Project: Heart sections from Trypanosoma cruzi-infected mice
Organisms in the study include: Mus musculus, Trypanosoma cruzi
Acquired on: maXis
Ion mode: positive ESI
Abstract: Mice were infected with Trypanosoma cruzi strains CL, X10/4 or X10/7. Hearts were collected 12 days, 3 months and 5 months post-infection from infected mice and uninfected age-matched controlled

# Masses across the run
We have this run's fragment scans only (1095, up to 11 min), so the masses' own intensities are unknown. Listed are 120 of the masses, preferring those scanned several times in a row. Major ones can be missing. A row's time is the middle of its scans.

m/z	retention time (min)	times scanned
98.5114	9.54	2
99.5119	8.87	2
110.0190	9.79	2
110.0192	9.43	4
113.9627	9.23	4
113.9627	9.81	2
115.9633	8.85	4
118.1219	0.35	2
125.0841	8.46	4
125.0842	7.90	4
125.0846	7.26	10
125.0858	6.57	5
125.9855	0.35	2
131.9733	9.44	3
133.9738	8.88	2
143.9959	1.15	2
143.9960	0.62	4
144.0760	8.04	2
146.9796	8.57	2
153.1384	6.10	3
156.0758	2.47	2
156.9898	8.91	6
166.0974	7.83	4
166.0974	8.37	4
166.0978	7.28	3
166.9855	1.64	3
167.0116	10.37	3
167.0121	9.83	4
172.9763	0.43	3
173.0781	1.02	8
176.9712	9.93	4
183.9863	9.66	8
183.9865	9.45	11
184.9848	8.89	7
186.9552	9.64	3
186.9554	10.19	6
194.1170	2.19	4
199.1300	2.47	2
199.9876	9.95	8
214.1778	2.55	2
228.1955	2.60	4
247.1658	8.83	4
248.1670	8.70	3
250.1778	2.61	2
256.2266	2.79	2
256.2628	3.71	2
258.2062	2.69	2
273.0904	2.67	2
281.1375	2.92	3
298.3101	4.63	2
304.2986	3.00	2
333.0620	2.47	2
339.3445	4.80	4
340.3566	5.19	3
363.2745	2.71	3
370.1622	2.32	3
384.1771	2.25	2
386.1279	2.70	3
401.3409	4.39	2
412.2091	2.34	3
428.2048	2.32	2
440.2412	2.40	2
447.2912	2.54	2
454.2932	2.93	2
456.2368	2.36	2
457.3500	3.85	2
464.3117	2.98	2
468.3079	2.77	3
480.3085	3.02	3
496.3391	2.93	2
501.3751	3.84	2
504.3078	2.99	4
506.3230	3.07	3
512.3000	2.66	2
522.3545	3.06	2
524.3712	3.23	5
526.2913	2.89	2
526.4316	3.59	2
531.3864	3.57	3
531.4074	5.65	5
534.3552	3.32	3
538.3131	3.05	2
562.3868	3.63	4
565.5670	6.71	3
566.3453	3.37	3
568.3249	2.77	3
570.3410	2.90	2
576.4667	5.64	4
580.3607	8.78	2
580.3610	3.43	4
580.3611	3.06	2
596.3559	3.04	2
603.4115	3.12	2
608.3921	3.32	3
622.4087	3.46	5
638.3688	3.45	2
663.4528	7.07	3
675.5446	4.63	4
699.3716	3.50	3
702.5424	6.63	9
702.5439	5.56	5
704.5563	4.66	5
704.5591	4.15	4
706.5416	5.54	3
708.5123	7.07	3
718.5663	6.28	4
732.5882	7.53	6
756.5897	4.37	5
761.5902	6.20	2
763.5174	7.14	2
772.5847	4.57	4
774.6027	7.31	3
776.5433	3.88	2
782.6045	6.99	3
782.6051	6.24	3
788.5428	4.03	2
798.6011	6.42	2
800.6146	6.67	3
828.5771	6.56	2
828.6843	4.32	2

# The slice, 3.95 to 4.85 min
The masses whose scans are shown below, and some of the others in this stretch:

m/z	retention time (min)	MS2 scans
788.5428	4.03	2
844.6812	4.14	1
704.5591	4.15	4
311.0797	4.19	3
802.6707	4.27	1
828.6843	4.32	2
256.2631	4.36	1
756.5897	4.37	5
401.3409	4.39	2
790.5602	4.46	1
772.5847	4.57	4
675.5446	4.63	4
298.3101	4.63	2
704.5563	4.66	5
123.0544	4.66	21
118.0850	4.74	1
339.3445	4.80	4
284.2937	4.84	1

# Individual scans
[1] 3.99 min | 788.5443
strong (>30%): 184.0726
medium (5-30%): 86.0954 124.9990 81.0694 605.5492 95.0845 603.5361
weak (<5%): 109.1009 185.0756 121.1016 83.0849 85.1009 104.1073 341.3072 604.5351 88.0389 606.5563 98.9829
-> Likely the lipid PS 36:2 (C42H78NO10P, [M+H]+).
Assigned peaks: 605.5492 = C39H73O4+ (C3H6NO6P lost); 603.5361 = C39H71O4+ (C3H8NO6P lost); 95.0845 = C7H11+; 86.0954 = C5H12N+; 81.0694 = C6H9+

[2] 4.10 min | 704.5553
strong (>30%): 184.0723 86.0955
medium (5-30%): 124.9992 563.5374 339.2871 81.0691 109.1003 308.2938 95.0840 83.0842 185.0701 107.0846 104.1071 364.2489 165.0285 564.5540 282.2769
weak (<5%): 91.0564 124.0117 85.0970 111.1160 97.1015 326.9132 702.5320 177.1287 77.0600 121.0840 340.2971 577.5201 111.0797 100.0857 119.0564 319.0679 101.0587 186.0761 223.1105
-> Ion formula probably C39H79NO7P+. Class: Glycerophospholipids.
Assigned peaks: 563.5374 = C37H71O3+ (C2H8NO4P lost); 364.2489 = C21H34NO4+; 339.2871 = C21H39O3+; 308.2938 = C20H38NO+; 282.2769 = C18H36NO+; 165.0285 = C5H10O4P+; 111.1160 = C8H15+; 109.1003 = C8H13+; 107.0846 = C8H11+; 104.1071 = C5H14NO+; 95.0840 = C7H11+; 86.0955 = C5H12N+; 83.0842 = C6H11+; 81.0691 = C6H9+

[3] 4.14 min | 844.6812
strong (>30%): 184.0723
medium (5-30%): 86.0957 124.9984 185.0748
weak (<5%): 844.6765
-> phosphatidylcholine; PC 40:1; C48H94NO8P; [M+H]+.
Assigned peaks: 844.6765 = C48H95NO8P+ (precursor); 86.0957 = C5H12N+

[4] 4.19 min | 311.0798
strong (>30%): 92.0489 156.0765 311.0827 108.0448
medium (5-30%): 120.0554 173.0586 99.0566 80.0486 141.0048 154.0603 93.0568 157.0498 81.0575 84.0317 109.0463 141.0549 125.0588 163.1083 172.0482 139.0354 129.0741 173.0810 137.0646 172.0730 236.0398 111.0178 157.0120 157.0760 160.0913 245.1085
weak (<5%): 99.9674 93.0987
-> Formula C12H14N4O4S, ion [M+H]+. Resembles Sulfadimethoxine (COc1cc(NS(=O)(=O)c2ccc(N)cc2)nc(OC)n1) but not peak for peak; possibly an isomer. (Benzenoids > Benzene and substituted derivatives).
Assigned peaks: 311.0827 = C12H15N4O4S+ (precursor); 172.0482 = C9H6N3O+ (C3H9NO3S lost); 156.0765 = C6H10N3O2+ (C6H5NO2S lost); 154.0603 = C6H8N3O2+ (C6H7NO2S lost); 141.0549 = C7H9O3+ (C5H6N4OS lost); 125.0588 = C7H9O2+ (C5H6N4O2S lost); 108.0448 = C6H6NO+; 92.0489 = C6H6N+; 80.0486 = C5H6N+

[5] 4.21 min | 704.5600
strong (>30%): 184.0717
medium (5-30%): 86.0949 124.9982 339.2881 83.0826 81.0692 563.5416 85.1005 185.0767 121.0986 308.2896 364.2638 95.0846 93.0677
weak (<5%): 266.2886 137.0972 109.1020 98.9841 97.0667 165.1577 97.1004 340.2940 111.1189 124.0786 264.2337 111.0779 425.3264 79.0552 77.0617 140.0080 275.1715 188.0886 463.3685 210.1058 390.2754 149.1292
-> Composition C39H79NO7P+; not identified further.
Assigned peaks: 563.5416 = C37H71O3+ (C2H8NO4P lost); 339.2881 = C21H39O3+; 109.1020 = C8H13+; 98.9841 = H4O4P+; 95.0846 = C7H11+; 93.0677 = C7H9+; 86.0949 = C5H12N+; 85.1005 = C6H13+; 81.0692 = C6H9+

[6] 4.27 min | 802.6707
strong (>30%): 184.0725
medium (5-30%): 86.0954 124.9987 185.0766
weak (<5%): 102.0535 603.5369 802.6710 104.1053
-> Level 3: PC O-38:1 | C46H92NO7P | [M+H]+.
Assigned peaks: 802.6710 = C46H93NO7P+ (precursor); 86.0954 = C5H12N+

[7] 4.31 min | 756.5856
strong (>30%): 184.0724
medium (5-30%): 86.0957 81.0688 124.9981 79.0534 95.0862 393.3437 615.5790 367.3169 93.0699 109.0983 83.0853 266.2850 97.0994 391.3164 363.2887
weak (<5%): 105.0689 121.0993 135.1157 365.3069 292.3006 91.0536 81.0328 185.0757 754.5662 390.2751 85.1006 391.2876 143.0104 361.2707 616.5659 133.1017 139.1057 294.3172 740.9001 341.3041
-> Tentative formulas, best first: C43H83NO7P+ 0.19. Small ions: 97.0994 C7H13+, 95.0862 C7H11+, 93.0699 C7H9+, 86.0957 C5H12N+, 83.0853 C6H11+.

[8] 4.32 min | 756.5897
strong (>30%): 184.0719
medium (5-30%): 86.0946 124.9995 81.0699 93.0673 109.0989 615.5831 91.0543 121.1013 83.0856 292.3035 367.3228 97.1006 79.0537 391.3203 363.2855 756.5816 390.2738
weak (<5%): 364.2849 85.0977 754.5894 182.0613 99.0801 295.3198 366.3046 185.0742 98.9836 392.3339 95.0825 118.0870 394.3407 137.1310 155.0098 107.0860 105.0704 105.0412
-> The ion is best explained as C43H83NO7P+.
Assigned peaks: 756.5816 = C43H83NO7P+ (precursor); 391.3203 = C25H43O3+; 364.2849 = C22H38NO3+; 363.2855 = C23H39O3+; 121.1013 = C9H13+; 109.0989 = C8H13+; 97.1006 = C7H13+; 91.0543 = C7H7+; 86.0946 = C5H12N+; 83.0856 = C6H11+; 81.0699 = C6H9+; 79.0537 = C6H7+

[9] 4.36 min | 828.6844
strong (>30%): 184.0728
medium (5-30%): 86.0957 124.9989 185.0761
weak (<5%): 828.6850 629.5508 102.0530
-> [M+H]+ of PC O-40:2, C48H94NO7P (rule-based lipid annotation). Sum composition; the individual chains are not resolved.
Assigned peaks: 828.6850 = C48H95NO7P+ (precursor); 86.0957 = C5H12N+

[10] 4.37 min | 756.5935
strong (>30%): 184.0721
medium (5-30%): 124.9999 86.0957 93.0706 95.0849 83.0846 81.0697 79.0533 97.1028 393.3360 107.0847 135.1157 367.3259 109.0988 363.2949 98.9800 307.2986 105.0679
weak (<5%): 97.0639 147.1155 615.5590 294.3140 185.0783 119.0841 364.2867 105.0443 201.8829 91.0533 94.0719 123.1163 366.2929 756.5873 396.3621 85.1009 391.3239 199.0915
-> The ion is best explained as C43H83NO7P+.
Assigned peaks: 756.5873 = C43H83NO7P+ (precursor); 393.3360 = C25H45O3+; 307.2986 = C21H39O+; 294.3140 = C20H40N+; 147.1155 = C11H15+; 135.1157 = C10H15+; 119.0841 = C9H11+; 107.0847 = C8H11+; 105.0679 = C8H9+; 97.0639 = C6H9O+; 95.0849 = C7H11+; 93.0706 = C7H9+; 86.0957 = C5H12N+; 83.0846 = C6H11+; 81.0697 = C6H9+; 79.0533 = C6H7+

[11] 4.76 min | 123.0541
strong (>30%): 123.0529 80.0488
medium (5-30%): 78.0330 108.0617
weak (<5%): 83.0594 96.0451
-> Tentative formulas, best first: C6H7N2O+ 0.46. Mass differences fit HNCO to 80.0488, CH3NO to 78.0330.

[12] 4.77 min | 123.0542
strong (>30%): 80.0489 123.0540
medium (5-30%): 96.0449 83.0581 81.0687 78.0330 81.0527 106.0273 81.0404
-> Likely Nicotinamide, NC(=O)c1cccnc1 (C6H6N2O, [M+H]+). Class: Pyridines and derivatives.
Chance of each structure for C6H6N2O [M+H]+: Nicotinamide, NC(=O)c1cccnc1 (88%); other (12%)
Assigned peaks: 123.0540 = C6H7N2O+ (precursor); 106.0273 = C6H4NO+ (NH3 lost); 96.0449 = C5H6NO+ (HCN lost); 80.0489 = C5H6N+ (HNCO lost); 78.0330 = C5H4N+ (CH3NO lost)

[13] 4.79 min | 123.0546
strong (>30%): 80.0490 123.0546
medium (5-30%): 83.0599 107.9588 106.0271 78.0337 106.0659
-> Likely Nicotinamide, NC(=O)c1cccnc1 (C6H6N2O, [M+H]+). Class: Pyridines and derivatives.
Chance of each structure for C6H6N2O [M+H]+: Nicotinamide, NC(=O)c1cccnc1 (85%); other (15%)
Assigned peaks: 123.0546 = C6H7N2O+ (precursor); 106.0271 = C6H4NO+ (NH3 lost); 80.0490 = C5H6N+ (HNCO lost); 78.0337 = C5H4N+ (CH3NO lost)

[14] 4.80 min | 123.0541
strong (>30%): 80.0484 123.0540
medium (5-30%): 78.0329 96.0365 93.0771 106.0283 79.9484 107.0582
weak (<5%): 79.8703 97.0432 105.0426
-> Likely Nicotinamide, NC(=O)c1cccnc1 (C6H6N2O, [M+H]+). Class: Pyridines and derivatives.
Chance of each structure for C6H6N2O [M+H]+: Nicotinamide, NC(=O)c1cccnc1 (85%); other (15%)
Assigned peaks: 123.0540 = C6H7N2O+ (precursor); 106.0283 = C6H4NO+ (NH3 lost); 80.0484 = C5H6N+ (HNCO lost); 78.0329 = C5H4N+ (CH3NO lost)

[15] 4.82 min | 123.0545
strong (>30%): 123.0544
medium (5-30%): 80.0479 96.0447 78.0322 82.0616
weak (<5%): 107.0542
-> Tentatively Nicotinamide, NC(=O)c1cccnc1 (C6H6N2O, [M+H]+). Class: Pyridines and derivatives.
Chance of each structure for C6H6N2O [M+H]+: Nicotinamide, NC(=O)c1cccnc1 (68%); Isonicotinamide, NC(=O)c1ccncc1 (10%); other (22%)
Assigned peaks: 123.0544 = C6H7N2O+ (precursor); 96.0447 = C5H6NO+ (HCN lost); 80.0479 = C5H6N+ (HNCO lost); 78.0322 = C5H4N+ (CH3NO lost)

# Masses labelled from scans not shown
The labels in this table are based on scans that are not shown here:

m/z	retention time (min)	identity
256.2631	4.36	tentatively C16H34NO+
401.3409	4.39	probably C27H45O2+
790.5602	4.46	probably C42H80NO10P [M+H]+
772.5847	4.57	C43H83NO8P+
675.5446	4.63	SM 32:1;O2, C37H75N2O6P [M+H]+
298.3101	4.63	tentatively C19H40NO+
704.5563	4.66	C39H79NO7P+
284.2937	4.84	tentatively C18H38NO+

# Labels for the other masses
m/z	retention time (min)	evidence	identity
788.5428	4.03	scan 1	likely PS 36:2, C42H78NO10P [M+H]+
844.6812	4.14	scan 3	PC 40:1, C48H94NO8P [M+H]+
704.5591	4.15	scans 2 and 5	tentatively C39H79NO7P+
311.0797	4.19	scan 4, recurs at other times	tentatively Sulfadimethoxine or an isomer, C12H14N4O4S [M+H]+, often an added standard (perhaps background, or a peak's tail)
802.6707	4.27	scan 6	PC O-38:1, C46H92NO7P [M+H]+
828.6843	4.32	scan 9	PC O-40:2, C48H94NO7P [M+H]+
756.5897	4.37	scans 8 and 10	C43H83NO7P+
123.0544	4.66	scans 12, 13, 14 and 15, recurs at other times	likely Nicotinamide, C6H6N2O [M+H]+ (perhaps background, or a peak's tail)
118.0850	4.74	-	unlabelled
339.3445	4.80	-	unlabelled